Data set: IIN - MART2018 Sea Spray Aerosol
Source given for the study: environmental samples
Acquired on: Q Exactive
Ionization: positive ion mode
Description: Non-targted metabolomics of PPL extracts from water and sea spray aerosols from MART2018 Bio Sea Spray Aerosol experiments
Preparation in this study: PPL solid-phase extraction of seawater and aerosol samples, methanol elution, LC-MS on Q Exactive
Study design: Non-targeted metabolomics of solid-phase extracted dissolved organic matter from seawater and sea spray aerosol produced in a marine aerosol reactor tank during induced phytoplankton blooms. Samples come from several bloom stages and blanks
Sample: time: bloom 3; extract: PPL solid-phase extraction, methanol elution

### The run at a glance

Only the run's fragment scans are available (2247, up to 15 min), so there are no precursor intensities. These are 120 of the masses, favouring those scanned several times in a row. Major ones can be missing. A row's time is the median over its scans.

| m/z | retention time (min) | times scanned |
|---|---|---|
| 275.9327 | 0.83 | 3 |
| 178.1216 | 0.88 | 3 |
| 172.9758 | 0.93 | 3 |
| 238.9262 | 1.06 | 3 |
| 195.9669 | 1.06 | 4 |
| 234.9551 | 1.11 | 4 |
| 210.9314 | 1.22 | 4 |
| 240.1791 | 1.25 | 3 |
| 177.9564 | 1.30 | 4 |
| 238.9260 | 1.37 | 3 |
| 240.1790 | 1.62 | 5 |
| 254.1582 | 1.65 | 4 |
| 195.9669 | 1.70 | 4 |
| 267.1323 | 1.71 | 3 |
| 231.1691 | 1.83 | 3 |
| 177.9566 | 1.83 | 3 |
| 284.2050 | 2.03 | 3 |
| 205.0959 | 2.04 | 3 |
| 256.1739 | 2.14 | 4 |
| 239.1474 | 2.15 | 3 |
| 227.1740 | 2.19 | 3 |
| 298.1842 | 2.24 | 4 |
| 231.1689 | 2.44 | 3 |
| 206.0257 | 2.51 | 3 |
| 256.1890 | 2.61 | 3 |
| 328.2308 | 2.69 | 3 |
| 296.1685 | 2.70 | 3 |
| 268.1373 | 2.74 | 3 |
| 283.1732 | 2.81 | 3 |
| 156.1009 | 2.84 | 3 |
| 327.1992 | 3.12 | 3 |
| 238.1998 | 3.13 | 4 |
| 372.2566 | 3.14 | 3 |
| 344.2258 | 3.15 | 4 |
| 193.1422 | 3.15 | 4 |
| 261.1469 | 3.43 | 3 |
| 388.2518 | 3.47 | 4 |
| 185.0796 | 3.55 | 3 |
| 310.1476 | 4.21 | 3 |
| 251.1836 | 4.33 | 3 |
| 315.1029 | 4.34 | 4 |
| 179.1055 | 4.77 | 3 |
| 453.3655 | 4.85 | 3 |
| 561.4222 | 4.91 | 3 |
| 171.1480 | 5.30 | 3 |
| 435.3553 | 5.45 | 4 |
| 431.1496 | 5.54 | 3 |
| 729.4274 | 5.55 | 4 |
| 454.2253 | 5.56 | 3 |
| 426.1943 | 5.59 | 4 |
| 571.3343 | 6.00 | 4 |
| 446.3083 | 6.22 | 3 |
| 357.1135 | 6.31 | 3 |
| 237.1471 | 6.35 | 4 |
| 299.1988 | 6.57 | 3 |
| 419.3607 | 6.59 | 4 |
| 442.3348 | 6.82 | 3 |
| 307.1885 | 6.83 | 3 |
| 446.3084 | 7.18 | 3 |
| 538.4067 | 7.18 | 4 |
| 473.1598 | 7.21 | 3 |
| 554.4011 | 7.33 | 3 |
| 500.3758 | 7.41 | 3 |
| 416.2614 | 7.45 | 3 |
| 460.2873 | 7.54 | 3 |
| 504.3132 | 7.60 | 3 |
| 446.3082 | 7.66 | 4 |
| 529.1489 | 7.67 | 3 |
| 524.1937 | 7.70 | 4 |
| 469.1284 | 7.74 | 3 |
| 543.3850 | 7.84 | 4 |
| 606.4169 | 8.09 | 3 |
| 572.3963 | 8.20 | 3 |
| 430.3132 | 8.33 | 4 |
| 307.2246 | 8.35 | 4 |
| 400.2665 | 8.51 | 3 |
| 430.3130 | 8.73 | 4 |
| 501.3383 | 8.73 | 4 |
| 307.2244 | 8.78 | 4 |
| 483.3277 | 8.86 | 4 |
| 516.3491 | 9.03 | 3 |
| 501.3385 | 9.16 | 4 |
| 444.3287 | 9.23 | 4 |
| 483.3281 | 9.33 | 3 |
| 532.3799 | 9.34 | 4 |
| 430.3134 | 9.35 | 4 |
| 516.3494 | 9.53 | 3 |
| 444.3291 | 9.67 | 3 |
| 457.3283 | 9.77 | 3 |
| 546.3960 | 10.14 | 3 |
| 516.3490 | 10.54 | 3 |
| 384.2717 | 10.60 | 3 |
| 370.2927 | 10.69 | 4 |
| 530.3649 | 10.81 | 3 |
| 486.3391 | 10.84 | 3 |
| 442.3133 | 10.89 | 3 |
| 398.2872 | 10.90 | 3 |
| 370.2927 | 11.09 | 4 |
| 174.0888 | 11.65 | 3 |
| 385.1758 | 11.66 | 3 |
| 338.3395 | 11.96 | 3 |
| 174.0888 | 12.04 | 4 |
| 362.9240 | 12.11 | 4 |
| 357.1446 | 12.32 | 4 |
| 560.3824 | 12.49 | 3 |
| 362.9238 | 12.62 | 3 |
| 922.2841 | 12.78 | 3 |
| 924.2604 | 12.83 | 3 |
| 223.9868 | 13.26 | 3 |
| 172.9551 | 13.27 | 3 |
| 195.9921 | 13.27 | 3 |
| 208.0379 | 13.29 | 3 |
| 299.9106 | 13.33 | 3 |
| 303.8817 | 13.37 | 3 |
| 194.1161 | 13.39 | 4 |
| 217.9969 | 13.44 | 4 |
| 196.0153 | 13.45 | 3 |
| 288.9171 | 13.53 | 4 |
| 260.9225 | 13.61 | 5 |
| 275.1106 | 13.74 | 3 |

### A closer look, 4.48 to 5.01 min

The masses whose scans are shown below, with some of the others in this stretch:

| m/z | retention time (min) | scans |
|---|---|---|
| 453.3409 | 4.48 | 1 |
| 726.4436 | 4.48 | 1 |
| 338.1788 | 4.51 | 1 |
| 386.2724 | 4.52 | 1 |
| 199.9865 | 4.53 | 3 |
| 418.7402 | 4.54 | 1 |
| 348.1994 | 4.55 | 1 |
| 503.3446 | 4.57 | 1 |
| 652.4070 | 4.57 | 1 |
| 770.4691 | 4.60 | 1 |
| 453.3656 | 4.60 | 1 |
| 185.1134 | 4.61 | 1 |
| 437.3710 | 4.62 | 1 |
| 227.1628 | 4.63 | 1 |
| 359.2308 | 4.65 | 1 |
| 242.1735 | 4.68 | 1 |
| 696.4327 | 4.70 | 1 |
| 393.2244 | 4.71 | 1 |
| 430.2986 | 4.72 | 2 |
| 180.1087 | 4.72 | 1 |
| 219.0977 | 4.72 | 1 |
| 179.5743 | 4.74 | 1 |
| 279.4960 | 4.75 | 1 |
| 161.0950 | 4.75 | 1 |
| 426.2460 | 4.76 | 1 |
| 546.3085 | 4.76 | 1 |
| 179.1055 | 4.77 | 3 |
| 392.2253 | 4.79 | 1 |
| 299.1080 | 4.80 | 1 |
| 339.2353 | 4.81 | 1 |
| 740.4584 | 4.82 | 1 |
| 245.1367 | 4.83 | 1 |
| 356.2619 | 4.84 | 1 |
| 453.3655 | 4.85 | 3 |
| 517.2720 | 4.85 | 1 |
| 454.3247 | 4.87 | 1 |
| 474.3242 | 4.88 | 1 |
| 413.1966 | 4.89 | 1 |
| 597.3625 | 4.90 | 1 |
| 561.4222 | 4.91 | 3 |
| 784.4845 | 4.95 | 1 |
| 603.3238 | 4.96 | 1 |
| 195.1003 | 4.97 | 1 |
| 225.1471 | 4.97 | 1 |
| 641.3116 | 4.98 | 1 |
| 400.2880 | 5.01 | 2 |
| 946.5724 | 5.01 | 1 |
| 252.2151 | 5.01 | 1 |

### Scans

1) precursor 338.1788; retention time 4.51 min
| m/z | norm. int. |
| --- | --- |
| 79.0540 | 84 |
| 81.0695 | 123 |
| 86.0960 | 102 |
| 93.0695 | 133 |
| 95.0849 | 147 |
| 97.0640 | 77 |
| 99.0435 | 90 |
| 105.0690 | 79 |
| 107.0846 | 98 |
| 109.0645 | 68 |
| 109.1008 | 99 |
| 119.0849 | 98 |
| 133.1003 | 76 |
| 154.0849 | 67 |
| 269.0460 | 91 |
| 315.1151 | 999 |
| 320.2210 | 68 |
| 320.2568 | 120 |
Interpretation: Reads as metal adduct ion. (p = 0.55)

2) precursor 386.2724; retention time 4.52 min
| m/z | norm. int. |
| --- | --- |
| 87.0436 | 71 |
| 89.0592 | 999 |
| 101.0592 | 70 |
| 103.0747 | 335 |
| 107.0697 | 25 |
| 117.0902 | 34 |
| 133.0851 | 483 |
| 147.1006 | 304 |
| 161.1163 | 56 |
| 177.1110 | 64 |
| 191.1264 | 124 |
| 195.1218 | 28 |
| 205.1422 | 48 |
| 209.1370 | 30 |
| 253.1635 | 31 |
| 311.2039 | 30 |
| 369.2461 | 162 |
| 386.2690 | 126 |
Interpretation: Ion C17H40NO8+, likely [M+NH4]+ of C17H36O8; structure open. (p = 0.96). Class: Organooxygen compounds.
Fragment ions:
  87.0436: C4H7O2+
  89.0592: C4H9O2+
  101.0592: C5H9O2+
  103.0747: C5H11O2+
  133.0851: C6H13O3+
  147.1006: C7H15O3+
  161.1163: C8H17O3+
  177.1110: C8H17O4+
  191.1264: C9H19O4+
  205.1422: C10H21O4+
  369.2461: C17H37O8+ (NH3 lost)
  386.2690: C17H40NO8+ precursor

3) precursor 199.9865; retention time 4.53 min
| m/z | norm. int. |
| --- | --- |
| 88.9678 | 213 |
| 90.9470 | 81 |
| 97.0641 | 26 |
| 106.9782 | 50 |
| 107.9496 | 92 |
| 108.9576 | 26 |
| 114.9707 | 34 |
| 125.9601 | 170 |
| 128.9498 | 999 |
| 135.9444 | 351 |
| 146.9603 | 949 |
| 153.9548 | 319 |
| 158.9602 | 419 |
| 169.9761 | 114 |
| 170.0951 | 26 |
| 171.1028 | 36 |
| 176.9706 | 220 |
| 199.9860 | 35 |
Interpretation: Reads as inorganic or metal-containing ion. (p = 0.80)

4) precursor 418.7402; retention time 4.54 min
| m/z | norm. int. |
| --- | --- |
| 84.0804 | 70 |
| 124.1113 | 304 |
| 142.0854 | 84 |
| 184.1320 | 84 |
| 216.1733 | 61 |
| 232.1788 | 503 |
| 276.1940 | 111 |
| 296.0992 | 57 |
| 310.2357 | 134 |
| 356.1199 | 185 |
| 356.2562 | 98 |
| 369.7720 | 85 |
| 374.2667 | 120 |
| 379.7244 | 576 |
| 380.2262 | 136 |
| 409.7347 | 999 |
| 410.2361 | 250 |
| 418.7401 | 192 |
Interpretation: Fragments with one fitting formula: 142.0854 C7H12NO2+, 124.1113 C8H14N+, 84.0804 C5H10N+.

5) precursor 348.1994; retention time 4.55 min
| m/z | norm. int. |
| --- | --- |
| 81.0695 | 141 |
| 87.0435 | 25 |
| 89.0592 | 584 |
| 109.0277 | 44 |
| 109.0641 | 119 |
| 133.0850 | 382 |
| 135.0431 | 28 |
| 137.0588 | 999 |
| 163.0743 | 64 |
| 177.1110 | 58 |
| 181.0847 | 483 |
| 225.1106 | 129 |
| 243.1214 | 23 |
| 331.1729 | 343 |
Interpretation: Ion C16H30NO7+, likely [M+NH4]+ of C16H26O7; structure open. (p = 1.00). Class: Phenol ethers.
Chance of each structure for C16H26O7 [M+NH4]+:
  OCCOCCOCCOCCOCCOc1ccc(O)cc1 (in silico) 9%
  OCCOCCOCCOCCOCCOc1ccccc1O (in silico) 3%
  not listed 88%
Fragment ions:
  81.0695: C6H9+
  89.0592: C4H9O2+
  109.0277: C6H5O2+
  109.0641: C7H9O+
  133.0850: C6H13O3+
  137.0588: C8H9O2+
  163.0743: C10H11O2+
  177.1110: C8H17O4+ (C8H13NO3 lost)
  181.0847: C10H13O3+
  331.1729: C16H27O7+ (NH3 lost)

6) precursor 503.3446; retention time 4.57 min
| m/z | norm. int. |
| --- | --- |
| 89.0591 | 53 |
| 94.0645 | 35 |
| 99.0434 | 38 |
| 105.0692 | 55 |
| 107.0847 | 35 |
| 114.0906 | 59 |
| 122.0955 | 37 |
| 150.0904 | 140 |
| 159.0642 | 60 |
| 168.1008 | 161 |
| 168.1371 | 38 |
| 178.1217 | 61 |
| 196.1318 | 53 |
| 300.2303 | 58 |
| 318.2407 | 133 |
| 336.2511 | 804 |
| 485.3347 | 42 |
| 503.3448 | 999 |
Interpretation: Ion formula C29H47N2O5+; adduct and structure open. (p = 0.97).
Fragment ions:
  94.0645: C6H8N+
  99.0434: C5H7O2+
  105.0692: C8H9+
  107.0847: C8H11+
  114.0906: C6H12NO+
  122.0955: C8H12N+
  150.0904: C9H12NO+
  159.0642: C7H11O4+
  168.1008: C9H14NO2+
  168.1371: C10H18NO+
  178.1217: C11H16NO+
  196.1318: C11H18NO2+
  300.2303: C20H30NO+
  318.2407: C20H32NO2+ (C9H15NO3 lost)
  336.2511: C20H34NO3+ (C9H13NO2 lost)
  485.3347: C29H45N2O4+ (H2O lost)
  503.3448: C29H47N2O5+ precursor

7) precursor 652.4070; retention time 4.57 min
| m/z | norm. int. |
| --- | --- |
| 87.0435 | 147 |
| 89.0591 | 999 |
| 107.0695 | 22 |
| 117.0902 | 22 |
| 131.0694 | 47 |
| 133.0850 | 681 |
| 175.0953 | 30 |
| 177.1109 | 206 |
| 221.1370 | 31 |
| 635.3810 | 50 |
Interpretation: [M+NH4]+ of C28H58O15. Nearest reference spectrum HO-PEG14-OH, OCCOCCOCCOCCOCCOCCOCCOCCOCCOCCOCCOCCOCCOCCO; the fit is partial, so an isomer is as likely.
Fragment ions:
  87.0435: C4H7O2+
  89.0591: C4H9O2+
  117.0902: C6H13O2+
  131.0694: C6H11O3+
  133.0850: C6H13O3+
  175.0953: C8H15O4+
  177.1109: C8H17O4+
  221.1370: C10H21O5+

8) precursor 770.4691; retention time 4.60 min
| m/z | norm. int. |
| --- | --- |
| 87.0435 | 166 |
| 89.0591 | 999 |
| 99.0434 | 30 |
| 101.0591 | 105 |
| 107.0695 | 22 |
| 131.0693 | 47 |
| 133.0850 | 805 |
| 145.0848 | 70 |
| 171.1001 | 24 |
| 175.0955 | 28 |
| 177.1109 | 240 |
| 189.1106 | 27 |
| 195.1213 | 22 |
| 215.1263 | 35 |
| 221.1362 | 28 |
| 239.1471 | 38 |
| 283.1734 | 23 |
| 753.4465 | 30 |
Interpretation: Ion C33H72NO18+, likely [M+NH4]+ of C33H68O18; structure open. (p = 0.90).
Chance of each structure for C33H68O18 [M+NH4]+:
  OCCOCCOCCOCCOCCOCC(COCCOCCOCCOCCOCCO)OCCOCCOCCOCCOCCO 13%
  not listed 87%
Fragment ions:
  87.0435: C4H7O2+
  89.0591: C4H9O2+
  101.0591: C5H9O2+
  131.0693: C6H11O3+
  133.0850: C6H13O3+
  145.0848: C7H13O3+
  177.1109: C8H17O4+

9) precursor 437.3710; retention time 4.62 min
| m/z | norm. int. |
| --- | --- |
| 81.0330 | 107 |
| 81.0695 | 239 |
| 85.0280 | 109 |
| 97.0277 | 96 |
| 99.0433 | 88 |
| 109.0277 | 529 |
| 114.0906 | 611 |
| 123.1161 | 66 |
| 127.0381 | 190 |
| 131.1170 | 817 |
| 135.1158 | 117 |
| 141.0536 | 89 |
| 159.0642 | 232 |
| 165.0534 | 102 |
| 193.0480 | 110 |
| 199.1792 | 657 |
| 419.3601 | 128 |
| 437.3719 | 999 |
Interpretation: Best ion formula, uncertain: C26H49N2O3+. (p = 0.52).
Fragment ions:
  81.0330: C5H5O+
  81.0695: C6H9+
  85.0280: C4H5O2+
  97.0277: C5H5O2+
  99.0433: C5H7O2+
  109.0277: C6H5O2+
  114.0906: C6H12NO+
  123.1161: C9H15+
  127.0381: C6H7O3+
  131.1170: C6H15N2O+
  135.1158: C10H15+
  141.0536: C7H9O3+
  165.0534: C9H9O3+
  199.1792: C11H23N2O+
  419.3601: C26H47N2O2+ (H2O lost)
  437.3719: C26H49N2O3+ precursor

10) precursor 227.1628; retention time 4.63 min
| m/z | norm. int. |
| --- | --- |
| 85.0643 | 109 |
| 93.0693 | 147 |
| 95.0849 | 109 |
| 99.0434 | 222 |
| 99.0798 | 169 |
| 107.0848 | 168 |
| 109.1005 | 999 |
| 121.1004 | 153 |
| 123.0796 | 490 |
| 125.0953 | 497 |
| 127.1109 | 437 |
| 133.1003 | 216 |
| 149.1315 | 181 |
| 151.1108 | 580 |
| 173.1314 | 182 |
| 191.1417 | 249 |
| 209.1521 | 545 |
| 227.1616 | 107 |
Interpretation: Ion C13H23O3+, likely [M+H]+ of C13H22O3; structure open. (p = 0.90).
Chance of each structure for C13H22O3 [M+H]+:
  6,6-dimethyl-2,5,10-undecanetrione, CC(=O)CCCC(C)(C)C(=O)CCC(C)=O 19%
  not listed 81%
Fragment ions:
  85.0643: C5H9O+ (C8H14O2 lost)
  93.0693: C7H9+ (C6H14O3 lost)
  95.0849: C7H11+ (C6H12O3 lost)
  99.0434: C5H7O2+ (C8H16O lost)
  99.0798: C6H11O+ (C7H12O2 lost)
  107.0848: C8H11+ (C5H12O3 lost)
  109.1005: C8H13+ (C5H10O3 lost)
  121.1004: C9H13+ (C4H10O3 lost)
  123.0796: C8H11O+ (C5H12O2 lost)
  125.0953: C8H13O+ (C5H10O2 lost)
  127.1109: C8H15O+ (C5H8O2 lost)
  133.1003: C10H13+
  149.1315: C11H17+ (C2H6O3 lost)
  151.1108: C10H15O+ (C3H8O2 lost)
  173.1314: C13H17+ (3 H2O lost)
  191.1417: C13H19O+ (2 H2O lost)
  209.1521: C13H21O2+ (H2O lost)
  227.1616: C13H23O3+ precursor

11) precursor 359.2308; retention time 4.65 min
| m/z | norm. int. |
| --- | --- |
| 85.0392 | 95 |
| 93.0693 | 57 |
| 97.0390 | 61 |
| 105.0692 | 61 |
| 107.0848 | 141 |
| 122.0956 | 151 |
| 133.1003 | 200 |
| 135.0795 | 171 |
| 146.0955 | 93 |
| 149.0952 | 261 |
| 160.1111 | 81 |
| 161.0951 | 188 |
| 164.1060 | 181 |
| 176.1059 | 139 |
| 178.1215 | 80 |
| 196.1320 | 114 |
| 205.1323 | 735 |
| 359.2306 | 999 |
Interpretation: Ion formula C21H31N2O3+; adduct and structure open. (p = 0.93).
Fragment ions:
  85.0392: C3H5N2O+
  93.0693: C7H9+
  97.0390: C4H5N2O+
  105.0692: C8H9+
  107.0848: C8H11+
  122.0956: C8H12N+
  133.1003: C10H13+
  135.0795: C9H11O+
  146.0955: C10H12N+
  149.0952: C10H13O+
  160.1111: C11H14N+ (C10H17NO3 lost)
  161.0951: C11H13O+ (C10H18N2O2 lost)
  164.1060: C10H14NO+ (C11H17NO2 lost)
  176.1059: C11H14NO+ (C10H17NO2 lost)
  178.1215: C11H16NO+ (C10H15NO2 lost)
  196.1320: C11H18NO2+ (C10H13NO lost)
  205.1323: C12H17N2O+ (C9H14O2 lost)
  359.2306: C21H31N2O3+ precursor

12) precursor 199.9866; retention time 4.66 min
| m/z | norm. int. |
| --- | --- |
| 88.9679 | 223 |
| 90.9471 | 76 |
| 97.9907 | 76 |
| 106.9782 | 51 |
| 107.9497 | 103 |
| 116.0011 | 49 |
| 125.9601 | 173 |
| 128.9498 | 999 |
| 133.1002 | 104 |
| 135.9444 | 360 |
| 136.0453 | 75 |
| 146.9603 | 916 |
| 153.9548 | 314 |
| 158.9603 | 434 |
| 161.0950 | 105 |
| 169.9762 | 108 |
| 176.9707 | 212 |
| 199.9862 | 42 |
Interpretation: Reads as inorganic or metal-containing ion. (p = 0.80)

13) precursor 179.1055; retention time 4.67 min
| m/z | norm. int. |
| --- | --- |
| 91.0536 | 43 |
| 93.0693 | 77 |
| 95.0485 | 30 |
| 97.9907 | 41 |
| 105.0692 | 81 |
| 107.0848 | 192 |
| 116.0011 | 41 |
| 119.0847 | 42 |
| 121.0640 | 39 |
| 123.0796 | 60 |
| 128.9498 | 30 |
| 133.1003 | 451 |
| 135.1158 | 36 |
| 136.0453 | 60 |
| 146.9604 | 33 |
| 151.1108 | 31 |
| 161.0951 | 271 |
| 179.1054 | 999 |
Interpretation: Ion C11H15O2+, likely [M+H]+ of C11H14O2; structure open. (p = 0.76).
Chance of each structure:
  Loliolide, CC1(C)CC(O)CC2(C)OC(=O)C=C12 as [M+H-H2O]+ 19%
  4a,7-dimethyl-6,8a-dihydro-5H-chromen-2-one, CC1=CC2OC(=O)C=CC2(C)CC1 as [M+H]+ 4%
  not listed 77%
Fragment ions:
  91.0536: C7H7+ (C4H8O2 lost)
  93.0693: C7H9+ (C4H6O2 lost)
  95.0485: C6H7O+ (C5H8O lost)
  105.0692: C8H9+ (C3H6O2 lost)
  107.0848: C8H11+ (C3H4O2 lost)
  119.0847: C9H11+ (C2H4O2 lost)
  121.0640: C8H9O+ (C3H6O lost)
  123.0796: C8H11O+ (C3H4O lost)
  133.1003: C10H13+ (CH2O2 lost)
  135.1158: C10H15+ (CO2 lost)
  151.1108: C10H15O+ (CO lost)
  161.0951: C11H13O+ (H2O lost)
  179.1054: C11H15O2+ precursor

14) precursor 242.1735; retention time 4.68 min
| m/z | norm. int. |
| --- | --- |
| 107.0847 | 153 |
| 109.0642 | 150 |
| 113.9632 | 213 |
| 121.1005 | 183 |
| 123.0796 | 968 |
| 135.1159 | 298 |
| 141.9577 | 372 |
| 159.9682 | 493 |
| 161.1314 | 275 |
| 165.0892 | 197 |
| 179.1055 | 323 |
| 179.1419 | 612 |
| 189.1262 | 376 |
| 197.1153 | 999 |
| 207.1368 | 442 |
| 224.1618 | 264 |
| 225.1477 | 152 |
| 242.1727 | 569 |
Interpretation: Best ion formula, uncertain: C13H24NO3+. (p = 0.89).
Fragment ions:
  107.0847: C8H11+ (C5H13NO3 lost)
  109.0642: C7H9O+ (C6H15NO2 lost)
  121.1005: C9H13+ (C4H11NO3 lost)
  123.0796: C8H11O+ (C5H13NO2 lost)
  135.1159: C10H15+ (C3H9NO3 lost)
  161.1314: C12H17+
  165.0892: C10H13O2+
  179.1055: C11H15O2+
  179.1419: C12H19O+ (CH5NO2 lost)
  189.1262: C13H17O+ (2 H2O + NH3 lost)
  197.1153: C11H17O3+ (C2H7N lost)
  207.1368: C13H19O2+ (H2O + NH3 lost)
  225.1477: C13H21O3+ (NH3 lost)
  242.1727: C13H24NO3+ precursor

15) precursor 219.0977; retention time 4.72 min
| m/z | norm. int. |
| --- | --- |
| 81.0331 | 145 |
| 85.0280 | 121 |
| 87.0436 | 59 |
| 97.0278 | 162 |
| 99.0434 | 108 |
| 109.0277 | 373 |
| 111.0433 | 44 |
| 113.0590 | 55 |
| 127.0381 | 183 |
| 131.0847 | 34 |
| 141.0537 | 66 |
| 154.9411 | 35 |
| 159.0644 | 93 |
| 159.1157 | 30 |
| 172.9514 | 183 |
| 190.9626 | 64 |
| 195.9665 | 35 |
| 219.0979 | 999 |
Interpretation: Likely Loliolide, CC1(C)CC(O)CC2(C)OC(=O)C=C12 (C11H16O3, [M+Na]+). (p = 0.79). Class: Benzofurans. This ion alone may not settle the call.
Fragment ions:
  81.0331: C5H5O+ (C6H11NaO2 lost)
  85.0280: C4H5O2+ (C7H11NaO lost)
  87.0436: C4H7O2+ (C7H9NaO lost)
  97.0278: C5H5O2+ (C6H11NaO lost)
  99.0434: C5H7O2+ (C6H9NaO lost)
  109.0277: C6H5O2+ (C5H11NaO lost)
  111.0433: C6H7O2+ (C5H9NaO lost)
  113.0590: C6H9O2+ (C5H7NaO lost)
  127.0381: C6H7O3+ (C5H9Na lost)
  131.0847: C10H11+
  141.0537: C7H9O3+ (C4H7Na lost)
  219.0979: C11H16NaO3+ precursor

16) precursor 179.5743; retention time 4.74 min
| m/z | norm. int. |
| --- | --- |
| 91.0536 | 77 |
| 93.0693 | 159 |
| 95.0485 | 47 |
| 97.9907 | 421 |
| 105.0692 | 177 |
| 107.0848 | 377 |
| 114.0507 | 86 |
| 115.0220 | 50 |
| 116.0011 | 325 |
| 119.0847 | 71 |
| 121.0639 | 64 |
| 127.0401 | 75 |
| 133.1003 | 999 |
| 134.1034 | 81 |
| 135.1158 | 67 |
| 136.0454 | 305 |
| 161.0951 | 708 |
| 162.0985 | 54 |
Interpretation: Unknown.

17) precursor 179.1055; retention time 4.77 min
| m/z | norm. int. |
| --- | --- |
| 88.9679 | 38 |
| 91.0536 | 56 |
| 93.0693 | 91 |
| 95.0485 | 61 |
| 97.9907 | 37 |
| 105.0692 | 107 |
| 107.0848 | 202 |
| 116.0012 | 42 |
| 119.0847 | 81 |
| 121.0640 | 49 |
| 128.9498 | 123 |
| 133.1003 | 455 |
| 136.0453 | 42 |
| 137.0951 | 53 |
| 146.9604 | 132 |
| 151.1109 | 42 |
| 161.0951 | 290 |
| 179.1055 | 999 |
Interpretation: Ion C11H15O2+, likely [M+H]+ of C11H14O2; structure open. (p = 0.76).
Chance of each structure:
  Loliolide, CC1(C)CC(O)CC2(C)OC(=O)C=C12 as [M+H-H2O]+ 19%
  4a,7-dimethyl-6,8a-dihydro-5H-chromen-2-one, CC1=CC2OC(=O)C=CC2(C)CC1 as [M+H]+ 4%
  not listed 77%
Fragment ions:
  91.0536: C7H7+ (C4H8O2 lost)
  93.0693: C7H9+ (C4H6O2 lost)
  95.0485: C6H7O+ (C5H8O lost)
  105.0692: C8H9+ (C3H6O2 lost)
  107.0848: C8H11+ (C3H4O2 lost)
  119.0847: C9H11+ (C2H4O2 lost)
  121.0640: C8H9O+ (C3H6O lost)
  133.1003: C10H13+ (CH2O2 lost)
  137.0951: C9H13O+ (C2H2O lost)
  151.1109: C10H15O+ (CO lost)
  161.0951: C11H13O+ (H2O lost)
  179.1055: C11H15O2+ precursor

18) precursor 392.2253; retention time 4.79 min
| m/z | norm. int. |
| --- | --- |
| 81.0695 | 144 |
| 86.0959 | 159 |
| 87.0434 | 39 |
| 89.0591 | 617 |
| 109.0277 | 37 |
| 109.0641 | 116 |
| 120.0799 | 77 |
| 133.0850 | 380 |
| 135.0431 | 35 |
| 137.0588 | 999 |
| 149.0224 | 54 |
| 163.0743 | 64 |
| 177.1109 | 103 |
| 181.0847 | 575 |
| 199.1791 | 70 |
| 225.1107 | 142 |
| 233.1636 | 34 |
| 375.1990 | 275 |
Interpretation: Ion formula C18H34NO8+; adduct and structure open. (p = 1.00).
Fragment ions:
  81.0695: C6H9+
  89.0591: C4H9O2+
  109.0641: C7H9O+
  133.0850: C6H13O3+
  137.0588: C8H9O2+
  149.0224: C8H5O3+
  163.0743: C10H11O2+
  177.1109: C8H17O4+
  181.0847: C10H13O3+
  375.1990: C18H31O8+ (NH3 lost)

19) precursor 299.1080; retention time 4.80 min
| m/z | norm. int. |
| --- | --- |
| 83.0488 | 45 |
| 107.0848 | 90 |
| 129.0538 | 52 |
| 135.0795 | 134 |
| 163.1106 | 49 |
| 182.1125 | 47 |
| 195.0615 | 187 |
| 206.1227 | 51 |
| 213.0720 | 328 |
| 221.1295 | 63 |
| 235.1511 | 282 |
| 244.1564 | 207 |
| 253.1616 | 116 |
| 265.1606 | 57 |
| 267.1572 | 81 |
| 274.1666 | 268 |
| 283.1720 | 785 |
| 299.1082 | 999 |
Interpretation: Best ion formula, uncertain: C12H20NaO7+. This spectrum alone may not be enough to confirm it. Much of the strong signal is not assigned to this ion.

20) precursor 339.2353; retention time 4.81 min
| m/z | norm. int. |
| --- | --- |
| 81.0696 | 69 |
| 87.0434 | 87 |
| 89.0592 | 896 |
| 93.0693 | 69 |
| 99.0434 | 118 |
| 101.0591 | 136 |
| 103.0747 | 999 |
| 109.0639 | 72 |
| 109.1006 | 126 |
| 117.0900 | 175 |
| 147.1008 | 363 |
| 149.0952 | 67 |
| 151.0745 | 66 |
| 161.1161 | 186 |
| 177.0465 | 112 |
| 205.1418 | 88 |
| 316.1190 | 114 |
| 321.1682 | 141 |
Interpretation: Ion C16H35O7+, likely [M+H]+ of C16H34O7; structure open. (p = 0.82).
Fragment ions:
  81.0696: C6H9+
  87.0434: C4H7O2+
  89.0592: C4H9O2+
  93.0693: C7H9+
  99.0434: C5H7O2+
  101.0591: C5H9O2+
  103.0747: C5H11O2+
  109.0639: C7H9O+
  109.1006: C8H13+
  117.0900: C6H13O2+
  147.1008: C7H15O3+ (C9H20O4 lost)
  149.0952: C10H13O+
  151.0745: C9H11O2+
  161.1161: C8H17O3+ (C8H18O4 lost)
  205.1418: C10H21O4+ (C6H14O3 lost)

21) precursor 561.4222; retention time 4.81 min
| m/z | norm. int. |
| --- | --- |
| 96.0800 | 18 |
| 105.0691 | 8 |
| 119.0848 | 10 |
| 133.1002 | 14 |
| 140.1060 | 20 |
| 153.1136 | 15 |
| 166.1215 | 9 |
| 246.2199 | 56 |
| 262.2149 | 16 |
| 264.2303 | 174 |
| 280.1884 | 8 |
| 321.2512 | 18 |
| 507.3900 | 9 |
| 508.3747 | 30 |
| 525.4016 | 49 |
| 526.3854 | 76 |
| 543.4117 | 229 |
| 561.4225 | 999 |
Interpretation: Ion formula C33H57N2O5+; adduct and structure open. (p = 1.00).
Fragment ions:
  96.0800: C6H10N+
  119.0848: C9H11+
  133.1002: C10H13+
  140.1060: C8H14NO+
  166.1215: C10H16NO+
  246.2199: C17H28N+
  262.2149: C17H28NO+
  264.2303: C17H30NO+
  321.2512: C19H33N2O2+
  508.3747: C33H50NO3+ (2 H2O + NH3 lost)
  525.4016: C33H53N2O3+ (2 H2O lost)
  526.3854: C33H52NO4+ (H2O + NH3 lost)
  543.4117: C33H55N2O4+ (H2O lost)
  561.4225: C33H57N2O5+ precursor

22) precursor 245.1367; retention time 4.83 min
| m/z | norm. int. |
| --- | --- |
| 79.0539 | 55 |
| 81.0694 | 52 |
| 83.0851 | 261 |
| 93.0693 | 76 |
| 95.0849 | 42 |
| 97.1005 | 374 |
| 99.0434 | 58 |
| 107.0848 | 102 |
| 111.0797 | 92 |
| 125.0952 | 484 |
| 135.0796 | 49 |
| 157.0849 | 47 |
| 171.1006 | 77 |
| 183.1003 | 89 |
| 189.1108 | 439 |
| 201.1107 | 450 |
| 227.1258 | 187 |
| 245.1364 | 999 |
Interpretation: Ion formula C12H21O5+; adduct and structure open. (p = 0.99).
Fragment ions:
  79.0539: C6H7+ (C6H14O5 lost)
  81.0694: C6H9+ (C6H12O5 lost)
  83.0851: C6H11+ (C6H10O5 lost)
  93.0693: C7H9+ (C5H12O5 lost)
  95.0849: C7H11+ (C5H10O5 lost)
  97.1005: C7H13+ (C5H8O5 lost)
  99.0434: C5H7O2+ (C7H14O3 lost)
  107.0848: C8H11+ (C4H10O5 lost)
  111.0797: C7H11O+ (C5H10O4 lost)
  125.0952: C8H13O+ (C4H8O4 lost)
  135.0796: C9H11O+
  157.0849: C8H13O3+ (C4H8O2 lost)
  171.1006: C9H15O3+ (C3H6O2 lost)
  183.1003: C10H15O3+ (C2H6O2 lost)
  189.1108: C9H17O4+ (C3H4O lost)
  201.1107: C10H17O4+ (C2H4O lost)
  227.1258: C12H19O4+ (H2O lost)
  245.1364: C12H21O5+ precursor

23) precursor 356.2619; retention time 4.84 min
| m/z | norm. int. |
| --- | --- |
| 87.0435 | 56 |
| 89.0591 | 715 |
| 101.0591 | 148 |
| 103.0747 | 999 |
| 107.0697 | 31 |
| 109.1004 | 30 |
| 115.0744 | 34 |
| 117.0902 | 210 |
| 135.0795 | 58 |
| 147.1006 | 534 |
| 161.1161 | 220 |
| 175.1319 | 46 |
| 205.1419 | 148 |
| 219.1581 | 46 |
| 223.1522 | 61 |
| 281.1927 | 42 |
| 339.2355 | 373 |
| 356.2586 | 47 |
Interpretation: Elutes with scan 20, and together they fit one molecule, C16H34O7, as [M+H]+ there and [M+NH4]+ here. The ion is then C16H38NO7+.
Chance of each structure for C16H34O7 [M+NH4]+:
  OCCCOCCCOCCCOCCCOCCOCCO (in silico) 7%
  CC(O)COC(C)COC(C)COC(C)COCCOCCO 4%
  not listed 89%
Fragment ions:
  87.0435: C4H7O2+
  89.0591: C4H9O2+
  101.0591: C5H9O2+
  103.0747: C5H11O2+
  117.0902: C6H13O2+
  135.0795: C9H11O+
  147.1006: C7H15O3+
  161.1161: C8H17O3+
  175.1319: C9H19O3+
  223.1522: C10H23O5+ (C6H15NO2 lost)
  339.2355: C16H35O7+ (NH3 lost)
  356.2586: C16H38NO7+ precursor

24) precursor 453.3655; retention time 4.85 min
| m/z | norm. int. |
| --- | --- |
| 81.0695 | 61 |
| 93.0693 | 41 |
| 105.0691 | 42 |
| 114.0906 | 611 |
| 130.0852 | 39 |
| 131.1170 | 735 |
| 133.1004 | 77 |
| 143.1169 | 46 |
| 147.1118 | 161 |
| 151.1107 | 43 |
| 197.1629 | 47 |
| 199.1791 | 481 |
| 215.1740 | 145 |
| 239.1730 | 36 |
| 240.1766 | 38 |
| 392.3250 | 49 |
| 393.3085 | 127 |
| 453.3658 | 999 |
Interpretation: Ion C26H49N2O4+, likely [M+H]+ of C26H48N2O4; structure open. (p = 0.71).
Fragment ions:
  81.0695: C6H9+
  93.0693: C7H9+
  105.0691: C8H9+
  114.0906: C6H12NO+
  130.0852: C6H12NO2+
  131.1170: C6H15N2O+
  133.1004: C10H13+
  143.1169: C7H15N2O+
  147.1118: C6H15N2O2+
  151.1107: C10H15O+
  197.1629: C11H21N2O+
  199.1791: C11H23N2O+
  215.1740: C11H23N2O2+
  239.1730: C13H23N2O2+
  393.3085: C23H41N2O3+ (C3H8O lost)
  453.3658: C26H49N2O4+ precursor

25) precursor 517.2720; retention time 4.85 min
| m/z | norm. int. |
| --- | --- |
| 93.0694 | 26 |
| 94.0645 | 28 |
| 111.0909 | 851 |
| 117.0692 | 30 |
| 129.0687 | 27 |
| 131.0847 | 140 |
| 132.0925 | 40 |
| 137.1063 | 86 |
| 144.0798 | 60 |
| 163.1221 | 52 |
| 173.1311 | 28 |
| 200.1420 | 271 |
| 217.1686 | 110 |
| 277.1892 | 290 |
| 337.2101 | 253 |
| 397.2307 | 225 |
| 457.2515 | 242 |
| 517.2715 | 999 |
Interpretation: Ion C24H41N2O10+, likely [M+H]+ of C24H40N2O10; structure open. (p = 0.72).
Fragment ions:
  111.0909: C6H11N2+
  131.0847: C10H11+
  137.1063: C8H13N2+
  144.0798: C10H10N+
  163.1221: C10H15N2+
  200.1420: C14H18N+
  217.1686: C14H21N2+
  277.1892: C16H25N2O2+
  337.2101: C18H29N2O4+ (C6H12O6 lost)
  397.2307: C20H33N2O6+ (C4H8O4 lost)
  457.2515: C22H37N2O8+ (C2H4O2 lost)
  517.2715: C24H41N2O10+ precursor

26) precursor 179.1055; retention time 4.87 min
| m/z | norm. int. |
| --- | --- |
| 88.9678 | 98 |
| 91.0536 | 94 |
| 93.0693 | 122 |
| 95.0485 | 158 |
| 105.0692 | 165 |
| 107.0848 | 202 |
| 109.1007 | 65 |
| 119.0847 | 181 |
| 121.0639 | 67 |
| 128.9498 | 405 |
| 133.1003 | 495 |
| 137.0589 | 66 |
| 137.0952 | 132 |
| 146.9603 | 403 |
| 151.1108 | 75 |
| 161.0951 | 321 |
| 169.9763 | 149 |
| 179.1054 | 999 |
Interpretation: Ion formula C11H15O2+; adduct and structure open. (p = 1.00).
Fragment ions:
  91.0536: C7H7+ (C4H8O2 lost)
  93.0693: C7H9+ (C4H6O2 lost)
  95.0485: C6H7O+ (C5H8O lost)
  105.0692: C8H9+ (C3H6O2 lost)
  107.0848: C8H11+ (C3H4O2 lost)
  109.1007: C8H13+ (C3H2O2 lost)
  119.0847: C9H11+ (C2H4O2 lost)
  121.0639: C8H9O+ (C3H6O lost)
  133.1003: C10H13+ (CH2O2 lost)
  137.0589: C8H9O2+ (C3H6 lost)
  137.0952: C9H13O+ (C2H2O lost)
  151.1108: C10H15O+ (CO lost)
  161.0951: C11H13O+ (H2O lost)
  179.1054: C11H15O2+ precursor

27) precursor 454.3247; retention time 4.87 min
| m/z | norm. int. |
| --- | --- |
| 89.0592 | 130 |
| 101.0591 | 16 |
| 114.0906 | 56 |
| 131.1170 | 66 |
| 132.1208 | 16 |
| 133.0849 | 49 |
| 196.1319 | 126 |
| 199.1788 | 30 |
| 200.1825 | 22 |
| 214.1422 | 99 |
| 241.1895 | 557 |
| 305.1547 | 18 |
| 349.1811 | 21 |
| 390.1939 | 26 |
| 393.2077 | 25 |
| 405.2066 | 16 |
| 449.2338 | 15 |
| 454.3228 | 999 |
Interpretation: Tentative formulas, best first: C24H44N3O5+, score 0.63. Top candidate: [M+H]+ of C24H43N3O5. Assuming C24H44N3O5+: assigned ions: 241.1895 C13H25N2O2+, 214.1422 C11H20NO3+, 199.1788 C11H23N2O+, 196.1319 C11H18NO2+, 131.1170 C6H15N2O+, 114.0906 C6H12NO+.

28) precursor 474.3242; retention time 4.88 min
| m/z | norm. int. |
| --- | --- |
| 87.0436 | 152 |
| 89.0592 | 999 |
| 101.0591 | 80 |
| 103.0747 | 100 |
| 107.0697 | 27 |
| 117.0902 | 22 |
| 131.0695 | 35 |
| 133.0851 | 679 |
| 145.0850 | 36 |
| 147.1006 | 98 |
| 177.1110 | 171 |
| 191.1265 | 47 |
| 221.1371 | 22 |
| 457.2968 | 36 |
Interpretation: Ion C21H48NO10+, likely [M+NH4]+ of C21H44O10; structure open. (p = 0.97).
Chance of each structure for C21H44O10 [M+NH4]+:
  CCOCCOCCOCCOCCOCCOCCOCCOCCOCCOC 12%
  not listed 88%
Fragment ions:
  87.0436: C4H7O2+
  89.0592: C4H9O2+
  101.0591: C5H9O2+
  103.0747: C5H11O2+
  133.0851: C6H13O3+
  147.1006: C7H15O3+
  177.1110: C8H17O4+
  191.1265: C9H19O4+

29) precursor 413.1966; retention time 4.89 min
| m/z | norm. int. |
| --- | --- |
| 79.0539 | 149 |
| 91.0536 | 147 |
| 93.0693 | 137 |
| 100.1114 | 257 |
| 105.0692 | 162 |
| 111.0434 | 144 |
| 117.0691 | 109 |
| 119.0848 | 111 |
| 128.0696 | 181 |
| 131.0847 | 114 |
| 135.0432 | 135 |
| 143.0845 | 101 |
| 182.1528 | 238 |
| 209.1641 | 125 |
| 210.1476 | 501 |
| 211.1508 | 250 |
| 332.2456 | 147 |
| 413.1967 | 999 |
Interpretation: Fragments with one fitting formula: 143.0845 C11H11+, 131.0847 C10H11+, 128.0696 C6H10NO2+, 119.0848 C9H11+, 117.0691 C9H9+, 111.0434 C6H7O2+, 105.0692 C8H9+, 100.1114 C6H14N+, 93.0693 C7H9+, 91.0536 C7H7+, 79.0539 C6H7+. Commonly read as 91.0536 (benzyl or tropylium), though other structures fit.

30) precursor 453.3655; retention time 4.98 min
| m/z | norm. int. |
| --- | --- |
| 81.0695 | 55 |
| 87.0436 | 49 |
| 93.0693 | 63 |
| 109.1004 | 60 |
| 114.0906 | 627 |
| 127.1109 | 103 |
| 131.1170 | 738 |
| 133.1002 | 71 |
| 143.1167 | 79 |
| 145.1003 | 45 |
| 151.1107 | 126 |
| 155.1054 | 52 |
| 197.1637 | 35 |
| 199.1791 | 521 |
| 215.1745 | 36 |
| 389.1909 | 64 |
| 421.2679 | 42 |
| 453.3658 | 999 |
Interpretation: Ion C26H49N2O4+, likely [M+H]+ of C26H48N2O4; structure open. (p = 0.71).
Fragment ions:
  81.0695: C6H9+
  87.0436: C4H7O2+
  93.0693: C7H9+
  109.1004: C8H13+
  114.0906: C6H12NO+
  127.1109: C8H15O+
  131.1170: C6H15N2O+
  133.1002: C10H13+
  143.1167: C7H15N2O+
  145.1003: C11H13+
  151.1107: C10H15O+
  155.1054: C9H15O2+
  197.1637: C11H21N2O+
  199.1791: C11H23N2O+
  215.1745: C11H23N2O2+
  453.3658: C26H49N2O4+ precursor

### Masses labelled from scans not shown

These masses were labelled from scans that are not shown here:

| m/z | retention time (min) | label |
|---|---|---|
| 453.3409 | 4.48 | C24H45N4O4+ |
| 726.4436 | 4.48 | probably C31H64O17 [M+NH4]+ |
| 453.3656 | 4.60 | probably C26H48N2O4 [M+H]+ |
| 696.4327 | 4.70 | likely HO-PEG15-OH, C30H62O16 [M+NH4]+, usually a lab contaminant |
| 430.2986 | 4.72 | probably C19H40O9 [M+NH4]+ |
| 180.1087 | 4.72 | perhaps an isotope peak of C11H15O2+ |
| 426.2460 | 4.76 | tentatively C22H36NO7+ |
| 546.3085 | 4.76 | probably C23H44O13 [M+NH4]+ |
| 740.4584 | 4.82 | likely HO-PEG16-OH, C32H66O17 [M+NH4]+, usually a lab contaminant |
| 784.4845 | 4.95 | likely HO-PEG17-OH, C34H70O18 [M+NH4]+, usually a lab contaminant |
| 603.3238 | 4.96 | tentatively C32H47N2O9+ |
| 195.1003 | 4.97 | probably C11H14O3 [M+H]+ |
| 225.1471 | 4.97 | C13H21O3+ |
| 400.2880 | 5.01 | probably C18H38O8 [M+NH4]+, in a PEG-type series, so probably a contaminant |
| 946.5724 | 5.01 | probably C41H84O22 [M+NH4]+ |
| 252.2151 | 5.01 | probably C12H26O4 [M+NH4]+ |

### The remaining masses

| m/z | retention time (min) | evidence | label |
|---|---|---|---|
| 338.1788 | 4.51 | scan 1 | probably a metal adduct ion |
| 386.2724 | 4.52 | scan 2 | probably C17H36O8 [M+NH4]+ |
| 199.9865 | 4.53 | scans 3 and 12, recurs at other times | probably an inorganic or metal-containing ion (perhaps background, or a peak's tail) |
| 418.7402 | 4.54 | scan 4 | no label |
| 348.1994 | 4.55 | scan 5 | probably C16H26O7 [M+NH4]+ |
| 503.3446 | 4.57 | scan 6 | C29H47N2O5+ |
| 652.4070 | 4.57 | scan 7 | tentatively HO-PEG14-OH or an isomer, C28H58O15 [M+NH4]+, usually a lab contaminant |
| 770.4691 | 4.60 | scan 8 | probably C33H68O18 [M+NH4]+ |
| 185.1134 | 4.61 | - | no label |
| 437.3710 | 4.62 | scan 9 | tentatively C26H49N2O3+ |
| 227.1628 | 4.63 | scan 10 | probably C13H22O3 [M+H]+ |
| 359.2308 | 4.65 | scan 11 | C21H31N2O3+ |
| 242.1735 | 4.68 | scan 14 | tentatively C13H24NO3+ |
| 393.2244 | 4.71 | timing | probably [2M+H]+ of the molecule that gives 219.0977 (likely Loliolide) |
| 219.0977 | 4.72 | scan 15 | likely Loliolide, C11H16O3 [M+Na]+ |
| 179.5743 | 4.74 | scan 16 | no label |
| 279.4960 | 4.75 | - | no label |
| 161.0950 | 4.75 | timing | probably [M+H-2H2O]+ of the molecule that gives 219.0977 (likely Loliolide) |
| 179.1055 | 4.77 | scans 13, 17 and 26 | probably C11H14O2 [M+H]+ |
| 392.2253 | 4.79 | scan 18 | C18H34NO8+ |
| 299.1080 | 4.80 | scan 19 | tentatively C12H20NaO7+ (the spectrum may be mixed) |
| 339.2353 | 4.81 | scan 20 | probably C16H34O7 [M+H]+ |
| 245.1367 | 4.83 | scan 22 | C12H21O5+ |
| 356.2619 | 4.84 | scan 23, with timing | probably [M+NH4]+ of the molecule that gives 339.2353 (C16H34O7) |
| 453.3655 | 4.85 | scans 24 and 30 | probably C26H48N2O4 [M+H]+ |
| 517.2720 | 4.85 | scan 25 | probably C24H40N2O10 [M+H]+ |
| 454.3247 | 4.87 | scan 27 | no label |
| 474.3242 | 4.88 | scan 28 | probably C21H44O10 [M+NH4]+ |
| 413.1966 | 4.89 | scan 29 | no label |
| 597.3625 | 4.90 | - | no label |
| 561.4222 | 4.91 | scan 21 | C33H57N2O5+ |
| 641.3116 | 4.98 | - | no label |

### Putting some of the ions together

- At 4.72 min, 3 masses probably come from one molecule, likely Loliolide (C11H16O3): 219.0977 [M+Na]+, 161.0950 [M+H-2H2O]+ and 393.2244 [2M+H]+.
- At 4.81 min, 2 masses probably come from one molecule, C16H34O7: 339.2353 [M+H]+ and 356.2619 [M+NH4]+.